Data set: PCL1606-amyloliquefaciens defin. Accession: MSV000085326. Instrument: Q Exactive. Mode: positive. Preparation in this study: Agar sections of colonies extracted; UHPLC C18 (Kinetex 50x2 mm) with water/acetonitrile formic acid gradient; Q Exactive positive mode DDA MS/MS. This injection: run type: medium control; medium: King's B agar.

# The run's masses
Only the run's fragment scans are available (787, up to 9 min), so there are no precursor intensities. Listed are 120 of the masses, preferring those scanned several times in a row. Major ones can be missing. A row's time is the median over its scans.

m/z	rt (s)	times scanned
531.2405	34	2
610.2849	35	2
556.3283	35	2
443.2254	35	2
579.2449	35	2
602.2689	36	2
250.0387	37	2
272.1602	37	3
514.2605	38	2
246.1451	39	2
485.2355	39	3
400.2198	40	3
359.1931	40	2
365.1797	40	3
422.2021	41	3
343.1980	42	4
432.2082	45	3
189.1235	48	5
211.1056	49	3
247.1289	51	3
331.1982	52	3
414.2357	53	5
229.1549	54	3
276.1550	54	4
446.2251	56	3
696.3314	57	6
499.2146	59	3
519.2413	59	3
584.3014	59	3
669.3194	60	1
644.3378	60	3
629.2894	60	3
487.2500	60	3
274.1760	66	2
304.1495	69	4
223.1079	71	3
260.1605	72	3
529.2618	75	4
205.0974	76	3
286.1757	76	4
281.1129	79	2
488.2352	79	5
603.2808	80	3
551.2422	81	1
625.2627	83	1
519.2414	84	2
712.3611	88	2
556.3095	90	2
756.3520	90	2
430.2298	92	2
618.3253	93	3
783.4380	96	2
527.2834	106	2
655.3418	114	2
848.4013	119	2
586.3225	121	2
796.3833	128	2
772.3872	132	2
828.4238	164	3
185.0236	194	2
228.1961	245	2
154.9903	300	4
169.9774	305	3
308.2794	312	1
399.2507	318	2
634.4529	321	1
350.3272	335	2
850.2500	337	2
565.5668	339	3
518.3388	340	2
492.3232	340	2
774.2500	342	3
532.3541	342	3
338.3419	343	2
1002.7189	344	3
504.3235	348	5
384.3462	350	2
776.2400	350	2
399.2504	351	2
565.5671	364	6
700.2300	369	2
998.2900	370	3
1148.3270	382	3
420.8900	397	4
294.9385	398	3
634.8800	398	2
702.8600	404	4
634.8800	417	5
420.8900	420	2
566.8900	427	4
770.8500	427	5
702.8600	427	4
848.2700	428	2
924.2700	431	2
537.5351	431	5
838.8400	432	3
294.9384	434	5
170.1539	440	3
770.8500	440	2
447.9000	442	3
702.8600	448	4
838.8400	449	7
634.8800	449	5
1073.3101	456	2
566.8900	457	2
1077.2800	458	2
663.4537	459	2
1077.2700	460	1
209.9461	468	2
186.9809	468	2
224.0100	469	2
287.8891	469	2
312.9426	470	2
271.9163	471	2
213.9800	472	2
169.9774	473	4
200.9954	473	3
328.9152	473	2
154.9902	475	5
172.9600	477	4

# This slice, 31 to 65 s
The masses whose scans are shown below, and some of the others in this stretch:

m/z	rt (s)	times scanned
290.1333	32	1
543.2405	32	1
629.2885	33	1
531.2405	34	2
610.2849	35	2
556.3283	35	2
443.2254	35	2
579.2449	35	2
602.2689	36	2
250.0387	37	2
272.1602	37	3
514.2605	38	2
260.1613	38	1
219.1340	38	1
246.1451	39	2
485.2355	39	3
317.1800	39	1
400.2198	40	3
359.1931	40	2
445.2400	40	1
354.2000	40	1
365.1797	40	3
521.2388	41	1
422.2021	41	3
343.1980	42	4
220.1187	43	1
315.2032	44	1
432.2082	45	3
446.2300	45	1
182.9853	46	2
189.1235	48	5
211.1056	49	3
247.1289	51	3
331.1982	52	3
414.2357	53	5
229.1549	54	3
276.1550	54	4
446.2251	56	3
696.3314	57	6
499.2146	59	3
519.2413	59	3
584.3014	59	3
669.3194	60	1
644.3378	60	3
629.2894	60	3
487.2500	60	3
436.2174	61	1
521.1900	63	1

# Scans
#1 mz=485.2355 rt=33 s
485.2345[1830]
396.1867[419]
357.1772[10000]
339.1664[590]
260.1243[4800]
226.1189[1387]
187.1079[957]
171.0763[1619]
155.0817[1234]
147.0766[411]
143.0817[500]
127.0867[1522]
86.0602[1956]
Ion C20H33N6O8+, likely [M+H]+ of C20H32N6O8; structure open. Confidence 0.74.
Assigned peaks:
- 86.0602 = C4H8NO+
- 127.0867 = C6H11N2O+
- 143.0817 = C6H11N2O2+
- 147.0766 = C5H11N2O3+
- 155.0817 = C7H11N2O2+
- 171.0763 = C7H11N2O3+
- 187.1079 = C8H15N2O3+
- 226.1189 = C10H16N3O3+
- 260.1243 = C10H18N3O5+
- 339.1664 = C15H23N4O5+
- 357.1772 = C15H25N4O6+
- 396.1867 = C17H26N5O6+
- 485.2345 = precursor

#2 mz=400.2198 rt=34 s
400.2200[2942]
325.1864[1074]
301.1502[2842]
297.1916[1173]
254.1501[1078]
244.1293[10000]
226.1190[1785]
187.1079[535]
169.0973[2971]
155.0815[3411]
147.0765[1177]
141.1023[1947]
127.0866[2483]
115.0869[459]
Ion C17H30N5O6+, likely [M+H]+ of C17H29N5O6; structure open. Confidence 1.00. Class: Polypeptides.
Assigned peaks:
- 115.0869 = C5H11N2O+
- 127.0866 = C6H11N2O+
- 141.1023 = C7H13N2O+
- 147.0765 = C5H11N2O3+
- 155.0815 = C7H11N2O2+
- 169.0973 = C8H13N2O2+
- 187.1079 = C8H15N2O3+
- 226.1190 = C10H16N3O3+
- 244.1293 = C10H18N3O4+
- 254.1501 = C12H20N3O3+
- 297.1916 = C14H25N4O3+
- 301.1502 = C12H21N4O5+
- 325.1864 = C15H25N4O4+
- 400.2200 = precursor
Structure candidates for C17H29N5O6 [M+H]+, most likely first:
- CC(NC(=O)C1CCCN1C(=O)CNC(=O)C(N)C(C)C)C(=O)NCC(=O)O (in silico): 23%
- not listed: 77%

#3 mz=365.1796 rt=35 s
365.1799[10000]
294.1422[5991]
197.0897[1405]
Ion C15H26N4NaO5+, likely [M+Na]+ of C15H26N4O5; structure open. Confidence 0.98. Class: Polypeptides.
Assigned peaks:
- 197.0897 = C7H14N2NaO3+
- 294.1422 = C12H21N3NaO4+
- 365.1799 = precursor
Structure candidates for C15H26N4O5 [M+Na]+, most likely first:
- CC(NC(=O)C1CCCN1C(=O)CNC(=O)C(N)C(C)C)C(=O)O (in silico): 22%
- not listed: 78%

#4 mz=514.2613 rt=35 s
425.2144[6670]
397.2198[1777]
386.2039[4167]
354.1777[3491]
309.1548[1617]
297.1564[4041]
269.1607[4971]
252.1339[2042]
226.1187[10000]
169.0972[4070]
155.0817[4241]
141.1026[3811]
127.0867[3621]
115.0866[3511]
Ion C21H36N7O8+, likely [M+H]+ of C21H35N7O8; structure open. Confidence 0.88. Class: Polypeptides. This scan alone may not settle the call.
Assigned peaks:
- 115.0866 = C5H11N2O+
- 127.0867 = C6H11N2O+
- 141.1026 = C7H13N2O+
- 155.0817 = C7H11N2O2+
- 169.0972 = C8H13N2O2+
- 226.1187 = C10H16N3O3+
- 252.1339 = C12H18N3O3+
- 354.1777 = C15H24N5O5+
- 386.2039 = C16H28N5O6+
- 397.2198 = C17H29N6O5+
- 425.2144 = C18H29N6O6+

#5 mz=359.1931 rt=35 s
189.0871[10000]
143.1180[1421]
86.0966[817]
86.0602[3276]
Ion C15H27N4O6+, likely [M+H]+ of C15H26N4O6; structure open. Confidence 1.00. Class: Carboxylic acids and derivatives.
Assigned peaks:
- 86.0602 = C4H8NO+
- 86.0966 = C5H12N+
- 143.1180 = C7H15N2O+
- 189.0871 = C7H13N2O4+
Structure candidates for C15H26N4O6 [M+H]+, most likely first:
- CC(C)CC(NC(=O)CN)C(=O)N1CC(O)CC1C(=O)NCC(=O)O (in silico): 10%
- CCC(C)C(NC(=O)CN)C(=O)N1CC(O)CC1C(=O)NCC(=O)O (in silico): 4%
- not listed: 86%

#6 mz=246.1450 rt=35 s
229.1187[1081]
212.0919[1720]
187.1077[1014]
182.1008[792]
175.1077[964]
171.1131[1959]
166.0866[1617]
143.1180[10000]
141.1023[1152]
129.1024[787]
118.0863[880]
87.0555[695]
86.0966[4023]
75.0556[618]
Ion C10H20N3O4+, likely [M+H]+ of C10H19N3O4; structure open. Confidence 0.96. Class: Carboxylic acids and derivatives.
Assigned peaks:
- 75.0556 = C2H7N2O+
- 86.0966 = C5H12N+
- 87.0555 = C3H7N2O+
- 118.0863 = C5H12NO2+
- 129.1024 = C6H13N2O+
- 141.1023 = C7H13N2O+
- 143.1180 = C7H15N2O+
- 166.0866 = C9H12NO2+
- 171.1131 = C8H15N2O2+
- 175.1077 = C7H15N2O3+
- 187.1077 = C8H15N2O3+
- 229.1187 = C10H17N2O4+

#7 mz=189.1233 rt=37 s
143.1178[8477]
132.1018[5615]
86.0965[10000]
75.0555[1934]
The ion is C8H17N2O3+. Confidence 1.00.
Assigned peaks:
- 75.0555 = C2H7N2O+
- 86.0965 = C5H12N+
- 132.1018 = C6H14NO2+
- 143.1178 = C7H15N2O+

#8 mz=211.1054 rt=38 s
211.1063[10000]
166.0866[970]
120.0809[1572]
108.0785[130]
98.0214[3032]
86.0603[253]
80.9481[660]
Ion C8H16N2NaO3+, likely [M+Na]+ of C8H16N2O3; structure open. Confidence 0.99.
Assigned peaks:
- 86.0603 = C4H8NO+
- 98.0214 = C2H5NNaO2+
- 108.0785 = C5H11NNa+
- 120.0809 = C8H10N+
- 211.1063 = precursor

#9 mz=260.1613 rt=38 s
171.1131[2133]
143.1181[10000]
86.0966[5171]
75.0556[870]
Ion C11H22N3O4+, likely [M+H]+ of C11H21N3O4; structure open. Confidence 0.99.
Assigned peaks:
- 75.0556 = C2H7N2O+
- 86.0966 = C5H12N+
- 143.1181 = C7H15N2O+
- 171.1131 = C8H15N2O2+
Structure candidates for C11H21N3O4 [M+H]+, most likely first:
- Gly-Ile-Ala, CCC(C)C(NC(=O)CN)C(=O)NC(C)C(=O)O: 22%
- Gly-Leu-Ala, CC(C)CC(NC(=O)CN)C(=O)NC(C)C(=O)O: 6%
- Gly-Ala-Ile, CCC(C)C(NC(=O)C(C)NC(=O)CN)C(=O)O: 5%
- not listed: 67%

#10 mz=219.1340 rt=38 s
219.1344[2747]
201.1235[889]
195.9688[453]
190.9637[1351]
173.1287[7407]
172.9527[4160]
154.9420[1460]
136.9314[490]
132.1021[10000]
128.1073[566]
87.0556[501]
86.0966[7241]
Tentatively Serylleucine, CC(C)CC(NC(=O)C(N)CO)C(=O)O or a related isomer (C9H18N2O4, [M+H]+). Confidence 0.69. Class: Carboxylic acids and derivatives.
Assigned peaks:
- 86.0966 = C5H12N+
- 87.0556 = C3H7N2O+
- 128.1073 = C7H14NO+
- 132.1021 = C6H14NO2+
- 173.1287 = C8H17N2O2+
- 201.1235 = C9H17N2O3+
- 219.1344 = precursor

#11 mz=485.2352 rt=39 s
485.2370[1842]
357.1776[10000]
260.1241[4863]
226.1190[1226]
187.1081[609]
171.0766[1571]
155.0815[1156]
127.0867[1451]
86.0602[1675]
Ion C20H33N6O8+, likely [M+H]+ of C20H32N6O8; structure open. Confidence 0.74.
Assigned peaks:
- 86.0602 = C4H8NO+
- 127.0867 = C6H11N2O+
- 155.0815 = C7H11N2O2+
- 171.0766 = C7H11N2O3+
- 187.1081 = C8H15N2O3+
- 226.1190 = C10H16N3O3+
- 260.1241 = C10H18N3O5+
- 357.1776 = C15H25N4O6+
- 485.2370 = precursor

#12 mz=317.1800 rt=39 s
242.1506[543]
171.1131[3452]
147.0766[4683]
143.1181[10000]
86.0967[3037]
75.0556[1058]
Ion C13H25N4O5+, likely [M+H]+ of C13H24N4O5; structure open. Confidence 1.00. Class: Polypeptides.
Assigned peaks:
- 75.0556 = C2H7N2O+
- 86.0967 = C5H12N+
- 143.1181 = C7H15N2O+
- 147.0766 = C5H11N2O3+
- 171.1131 = C8H15N2O2+
- 242.1506 = C11H20N3O3+

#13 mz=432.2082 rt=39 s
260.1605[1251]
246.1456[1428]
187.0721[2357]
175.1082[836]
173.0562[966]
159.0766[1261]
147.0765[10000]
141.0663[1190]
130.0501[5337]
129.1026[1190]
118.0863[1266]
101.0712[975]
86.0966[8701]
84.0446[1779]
Ion C17H30N5O8+, likely [M+H]+ of C17H29N5O8; structure open. Confidence 0.98.
Assigned peaks:
- 84.0446 = C4H6NO+
- 86.0966 = C5H12N+
- 101.0712 = C4H9N2O+
- 118.0863 = C5H12NO2+
- 129.1026 = C6H13N2O+
- 130.0501 = C5H8NO3+
- 141.0663 = C6H9N2O2+
- 147.0765 = C5H11N2O3+
- 159.0766 = C6H11N2O3+
- 173.0562 = C6H9N2O4+
- 175.1082 = C7H15N2O3+
- 187.0721 = C7H11N2O4+
- 246.1456 = C10H20N3O4+
- 260.1605 = C11H22N3O4+

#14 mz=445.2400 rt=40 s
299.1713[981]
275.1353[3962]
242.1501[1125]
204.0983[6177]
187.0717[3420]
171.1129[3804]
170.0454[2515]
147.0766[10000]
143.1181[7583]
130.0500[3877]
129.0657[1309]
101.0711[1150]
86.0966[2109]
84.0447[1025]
Ion C18H33N6O7+, likely [M+H]+ of C18H32N6O7; structure open. Confidence 1.00.
Assigned peaks:
- 84.0447 = C4H6NO+
- 86.0966 = C5H12N+
- 101.0711 = C4H9N2O+
- 129.0657 = C5H9N2O2+
- 130.0500 = C5H8NO3+
- 143.1181 = C7H15N2O+
- 147.0766 = C5H11N2O3+
- 171.1129 = C8H15N2O2+
- 204.0983 = C7H14N3O4+
- 242.1501 = C11H20N3O3+
- 275.1353 = C10H19N4O5+
- 299.1713 = C13H23N4O4+
Structure candidates for C18H32N6O7 [M+H]+, most likely first:
- CCC(C)C(NC(=O)CN)C(=O)NC(C)C(=O)NCC(=O)NC(CCC(N)=O)C(=O)O: 9%
- CC(C)CC(NC(=O)CN)C(=O)NC(C)C(=O)NCC(=O)NC(CCC(N)=O)C(=O)O (in silico): 3%
- not listed: 88%

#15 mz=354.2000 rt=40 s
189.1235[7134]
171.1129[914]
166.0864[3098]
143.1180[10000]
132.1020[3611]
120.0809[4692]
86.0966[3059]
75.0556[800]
By mass alone: 120.0809 C8H10N+, 86.0966 C5H12N+, 75.0556 C2H7N2O+. Commonly read as 120.0809 (phenylalanine immonium), 86.0966 (leucine or isoleucine immonium), though other structures fit. No formula scored well. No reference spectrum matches.

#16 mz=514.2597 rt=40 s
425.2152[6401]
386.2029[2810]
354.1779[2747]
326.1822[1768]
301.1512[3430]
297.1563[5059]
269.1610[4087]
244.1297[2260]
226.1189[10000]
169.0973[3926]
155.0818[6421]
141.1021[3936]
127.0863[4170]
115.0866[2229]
Ion C21H36N7O8+, likely [M+H]+ of C21H35N7O8; structure open. This scan alone may not settle the call. Confidence 0.72.
Assigned peaks:
- 115.0866 = C5H11N2O+
- 127.0863 = C6H11N2O+
- 141.1021 = C7H13N2O+
- 155.0818 = C7H11N2O2+
- 169.0973 = C8H13N2O2+
- 226.1189 = C10H16N3O3+
- 301.1512 = C12H21N4O5+
- 354.1779 = C15H24N5O5+
- 386.2029 = C16H28N5O6+
- 425.2152 = C18H29N6O6+

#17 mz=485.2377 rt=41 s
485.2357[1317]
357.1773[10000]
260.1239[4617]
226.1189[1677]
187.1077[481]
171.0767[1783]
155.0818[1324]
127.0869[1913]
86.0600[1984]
Ion C20H33N6O8+, likely [M+H]+ of C20H32N6O8; structure open. Confidence 0.73.
Assigned peaks:
- 86.0600 = C4H8NO+
- 127.0869 = C6H11N2O+
- 155.0818 = C7H11N2O2+
- 171.0767 = C7H11N2O3+
- 187.1077 = C8H15N2O3+
- 226.1189 = C10H16N3O3+
- 260.1239 = C10H18N3O5+
- 357.1773 = C15H25N4O6+
- 485.2357 = precursor

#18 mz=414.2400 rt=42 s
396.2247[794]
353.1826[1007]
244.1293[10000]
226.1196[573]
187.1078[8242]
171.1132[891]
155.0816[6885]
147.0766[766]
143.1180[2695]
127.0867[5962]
Ranked ion formulas (unconfirmed): C23H32N3O4+ 0.22. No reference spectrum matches.

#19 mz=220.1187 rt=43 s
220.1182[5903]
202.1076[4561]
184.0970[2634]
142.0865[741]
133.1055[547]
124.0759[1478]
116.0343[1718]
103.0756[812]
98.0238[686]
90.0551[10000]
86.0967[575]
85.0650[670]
Level 2: pantothenic acid | C9H17NO5 | [M+H]+ | CC(C)(CO)C(O)C(=O)NCCC(=O)O No standard was run, so an isomer is possible. (Organic oxygen compounds > Organooxygen compounds).
Assigned peaks:
- 85.0650 = C5H9O+
- 90.0551 = C3H8NO2+
- 98.0238 = C4H4NO2+
- 103.0756 = C5H11O2+ from *C(O)C(C)(C)CO
- 116.0343 = C4H6NO3+ from *C(=O)NCCC(=O)O
- 124.0759 = C7H10NO+
- 142.0865 = C7H12NO2+
- 184.0970 = C9H14NO3+
- 202.1076 = C9H16NO4+
- 220.1182 = precursor

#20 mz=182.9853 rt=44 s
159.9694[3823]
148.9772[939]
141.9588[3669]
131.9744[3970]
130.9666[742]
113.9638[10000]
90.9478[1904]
Likely inorganic or metal-containing ion. Confidence 0.80.

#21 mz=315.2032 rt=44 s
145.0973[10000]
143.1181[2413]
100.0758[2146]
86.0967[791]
Ion C14H27N4O4+, likely [M+H]+ of C14H26N4O4; structure open. Confidence 0.97. Class: Carboxylic acids and derivatives.
Assigned peaks:
- 86.0967 = C5H12N+
- 100.0758 = C5H10NO+
- 143.1181 = C7H15N2O+
- 145.0973 = C6H13N2O2+

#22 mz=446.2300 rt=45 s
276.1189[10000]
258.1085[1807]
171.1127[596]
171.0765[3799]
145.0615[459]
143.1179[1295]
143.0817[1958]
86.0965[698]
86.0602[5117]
By mass alone: 86.0965 C5H12N+, 86.0602 C4H8NO+. Ranked ion formulas (unconfirmed): C23H32N3O6+ 0.15. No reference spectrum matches.

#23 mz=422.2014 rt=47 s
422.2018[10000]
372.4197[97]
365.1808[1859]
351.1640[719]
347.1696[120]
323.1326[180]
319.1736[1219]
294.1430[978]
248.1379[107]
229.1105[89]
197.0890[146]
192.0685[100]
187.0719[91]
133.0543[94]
This mass peaks at the same time as that of scan 2, and together they fit one molecule, C17H29N5O6, as [M+H]+ there and [M+Na]+ here. The ion is then C17H29N5NaO6+.
Assigned peaks:
- 319.1736 = C14H24N4NaO3+
- 323.1326 = C12H20N4NaO5+
- 347.1696 = C15H24N4NaO4+
- 351.1640 = C14H24N4NaO5+
- 422.2018 = precursor
Structure candidates for C17H29N5O6 [M+Na]+, most likely first:
- CC(NC(=O)C1CCCN1C(=O)CNC(=O)C(N)C(C)C)C(=O)NCC(=O)O (in silico): 21%
- not listed: 79%

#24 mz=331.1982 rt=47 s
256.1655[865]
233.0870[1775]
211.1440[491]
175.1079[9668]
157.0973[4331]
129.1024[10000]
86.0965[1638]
Best ion formula, uncertain: C14H27N4O5+. This spectrum alone may not be enough to confirm it. Confidence 0.58.
Assigned peaks:
- 86.0965 = C5H12N+
- 129.1024 = C6H13N2O+
- 157.0973 = C7H13N2O2+
- 175.1079 = C7H15N2O3+
- 211.1440 = C11H19N2O2+
- 233.0870 = C7H13N4O5+
- 256.1655 = C12H22N3O3+
Structure candidates for C14H26N4O5 [M+H]+, most likely first:
- Asn-Val-Val, CC(C)C(NC(=O)C(NC(=O)C(N)CC(N)=O)C(C)C)C(=O)O: 33%
- not listed: 67%

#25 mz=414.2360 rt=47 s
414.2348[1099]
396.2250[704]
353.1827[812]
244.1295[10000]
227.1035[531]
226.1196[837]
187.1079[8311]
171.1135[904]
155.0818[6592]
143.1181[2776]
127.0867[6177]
Likely CC(N)C(=O)NC(C(=O)NCC(=O)N1CCCC1C(=O)NC(C)C(=O)O)C(C)C or a close isomer (C18H31N5O6, [M+H]+). Confidence 0.73. Class: Polypeptides.
Assigned peaks:
- 127.0867 = C6H11N2O+
- 143.1181 = C7H15N2O+
- 155.0818 = C7H11N2O2+
- 171.1135 = C8H15N2O2+
- 187.1079 = C8H15N2O3+
- 226.1196 = C10H16N3O3+
- 227.1035 = C10H15N2O4+
- 244.1295 = C10H18N3O4+
- 353.1827 = C16H25N4O5+
- 396.2250 = C18H30N5O5+
- 414.2348 = precursor

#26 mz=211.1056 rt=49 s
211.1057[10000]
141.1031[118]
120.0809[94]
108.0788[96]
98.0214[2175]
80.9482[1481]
Best ion formula, uncertain: C8H16N2NaO3+. Confidence 0.64.
Assigned peaks:
- 98.0214 = C2H5NNaO2+
- 108.0788 = C5H11NNa+
- 120.0809 = C8H10N+
- 141.1031 = C7H13N2O+
- 211.1057 = precursor

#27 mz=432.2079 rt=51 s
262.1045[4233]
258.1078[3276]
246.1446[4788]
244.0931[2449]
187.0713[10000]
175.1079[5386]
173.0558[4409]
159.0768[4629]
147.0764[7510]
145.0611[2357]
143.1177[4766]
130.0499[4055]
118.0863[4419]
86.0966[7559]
Ion C17H30N5O8+, likely [M+H]+ of C17H29N5O8; structure open. Confidence 0.91.
Assigned peaks:
- 86.0966 = C5H12N+
- 118.0863 = C5H12NO2+
- 130.0499 = C5H8NO3+
- 143.1177 = C7H15N2O+
- 145.0611 = C5H9N2O3+
- 147.0764 = C5H11N2O3+
- 159.0768 = C6H11N2O3+
- 173.0558 = C6H9N2O4+
- 175.1079 = C7H15N2O3+
- 187.0713 = C7H11N2O4+
- 244.0931 = C9H14N3O5+
- 246.1446 = C10H20N3O4+
- 258.1078 = C10H16N3O5+
- 262.1045 = C9H16N3O6+

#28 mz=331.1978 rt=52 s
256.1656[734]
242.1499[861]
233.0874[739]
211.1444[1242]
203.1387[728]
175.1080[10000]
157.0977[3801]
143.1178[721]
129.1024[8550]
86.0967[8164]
Ion C14H27N4O5+, likely [M+H]+ of C14H26N4O5; structure open. Confidence 1.00.
Assigned peaks:
- 86.0967 = C5H12N+
- 129.1024 = C6H13N2O+
- 143.1178 = C7H15N2O+
- 157.0977 = C7H13N2O2+
- 175.1080 = C7H15N2O3+
- 203.1387 = C9H19N2O3+
- 211.1444 = C11H19N2O2+
- 233.0874 = C7H13N4O5+
- 242.1499 = C11H20N3O3+
- 256.1656 = C12H22N3O3+

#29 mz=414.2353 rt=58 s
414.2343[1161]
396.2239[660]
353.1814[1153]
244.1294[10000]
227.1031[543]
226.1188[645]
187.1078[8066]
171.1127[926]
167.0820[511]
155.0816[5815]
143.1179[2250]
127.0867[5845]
Likely CC(N)C(=O)NC(C(=O)NCC(=O)N1CCCC1C(=O)NC(C)C(=O)O)C(C)C or a close isomer (C18H31N5O6, [M+H]+). Confidence 0.73. Class: Polypeptides.
Assigned peaks:
- 127.0867 = C6H11N2O+
- 143.1179 = C7H15N2O+
- 155.0816 = C7H11N2O2+
- 167.0820 = C8H11N2O2+
- 171.1127 = C8H15N2O2+
- 187.1078 = C8H15N2O3+
- 226.1188 = C10H16N3O3+
- 227.1031 = C10H15N2O4+
- 244.1294 = C10H18N3O4+
- 353.1814 = C16H25N4O5+
- 396.2239 = C18H30N5O5+
- 414.2343 = precursor

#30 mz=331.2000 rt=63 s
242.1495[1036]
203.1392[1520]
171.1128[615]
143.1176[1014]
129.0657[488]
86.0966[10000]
Ion C14H27N4O5+, likely [M+H]+ of C14H26N4O5; structure open. Confidence 0.98. Class: Polypeptides.
Assigned peaks:
- 86.0966 = C5H12N+
- 129.0657 = C5H9N2O2+
- 143.1176 = C7H15N2O+
- 171.1128 = C8H15N2O2+
- 203.1392 = C9H19N2O3+
- 242.1495 = C11H20N3O3+
Structure candidates for C14H26N4O5 [M+H]+, most likely first:
- CC(C)CC(NC(=O)CNC(=O)C(C)N)C(=O)NC(C)C(=O)O (in silico): 14%
- not listed: 86%

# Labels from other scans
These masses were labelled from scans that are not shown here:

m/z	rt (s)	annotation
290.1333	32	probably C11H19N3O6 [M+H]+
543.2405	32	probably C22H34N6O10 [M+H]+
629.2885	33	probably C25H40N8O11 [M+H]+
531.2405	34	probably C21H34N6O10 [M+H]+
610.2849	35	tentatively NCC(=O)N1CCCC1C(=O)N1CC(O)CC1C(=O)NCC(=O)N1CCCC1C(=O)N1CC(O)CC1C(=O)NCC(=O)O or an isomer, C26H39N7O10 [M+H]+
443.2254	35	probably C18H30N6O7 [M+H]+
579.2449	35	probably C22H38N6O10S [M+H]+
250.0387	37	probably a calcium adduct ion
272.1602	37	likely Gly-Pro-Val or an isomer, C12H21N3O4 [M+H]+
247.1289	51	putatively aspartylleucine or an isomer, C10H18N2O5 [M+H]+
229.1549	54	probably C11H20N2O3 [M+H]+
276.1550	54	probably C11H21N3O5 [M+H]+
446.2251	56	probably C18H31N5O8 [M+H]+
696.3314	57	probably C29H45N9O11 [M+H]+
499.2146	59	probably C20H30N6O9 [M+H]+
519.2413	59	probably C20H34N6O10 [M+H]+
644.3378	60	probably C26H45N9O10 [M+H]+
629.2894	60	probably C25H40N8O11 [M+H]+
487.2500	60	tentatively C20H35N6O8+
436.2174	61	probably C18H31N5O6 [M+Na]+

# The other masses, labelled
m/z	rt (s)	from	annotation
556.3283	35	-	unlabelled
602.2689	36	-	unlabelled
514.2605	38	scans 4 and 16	probably C21H35N7O8 [M+H]+
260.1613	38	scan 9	probably C11H21N3O4 [M+H]+
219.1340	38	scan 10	tentatively Serylleucine or an isomer, C9H18N2O4 [M+H]+
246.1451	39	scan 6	probably C10H19N3O4 [M+H]+
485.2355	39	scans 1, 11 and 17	probably C20H32N6O8 [M+H]+
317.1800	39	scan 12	probably C13H24N4O5 [M+H]+
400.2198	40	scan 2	probably C17H29N5O6 [M+H]+
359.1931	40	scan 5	probably C15H26N4O6 [M+H]+
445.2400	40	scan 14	probably C18H32N6O7 [M+H]+
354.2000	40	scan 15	unlabelled
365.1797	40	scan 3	probably C15H26N4O5 [M+Na]+
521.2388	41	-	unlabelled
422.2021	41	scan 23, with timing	probably [M+Na]+ of the molecule that gives 400.2198 (C17H29N5O6)
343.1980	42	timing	probably [M+H]+ of the molecule that gives 365.1797 (C15H26N4O5)
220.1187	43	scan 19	putatively pantothenic acid, C9H17NO5 [M+H]+
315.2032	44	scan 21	probably C14H26N4O4 [M+H]+
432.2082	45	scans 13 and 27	probably C17H29N5O8 [M+H]+
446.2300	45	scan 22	unlabelled
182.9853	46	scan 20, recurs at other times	probably an inorganic or metal-containing ion (perhaps background, or a peak's tail)
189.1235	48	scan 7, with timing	probably [M+H]+ of the molecule that gives 211.1056 (C8H16N2O3)
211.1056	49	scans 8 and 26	probably C8H16N2O3 [M+Na]+
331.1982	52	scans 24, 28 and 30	probably C14H26N4O5 [M+H]+
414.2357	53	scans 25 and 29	likely CC(N)C(=O)NC(C(=O)NCC(=O)N1CCCC1C(=O)NC(C)C(=O)O)C(C)C or an isomer, C18H31N5O6 [M+H]+
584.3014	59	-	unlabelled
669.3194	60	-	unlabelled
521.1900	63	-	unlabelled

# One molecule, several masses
- At 40 s, 2 masses probably come from one molecule, C17H29N5O6: 400.2198 [M+H]+ and 422.2021 [M+Na]+.
- At 40 s, 2 masses probably come from one molecule, C15H26N4O5: 365.1797 [M+Na]+ and 343.1980 [M+H]+.
- At 49 s, 2 masses probably come from one molecule, C8H16N2O3: 211.1056 [M+Na]+ and 189.1235 [M+H]+.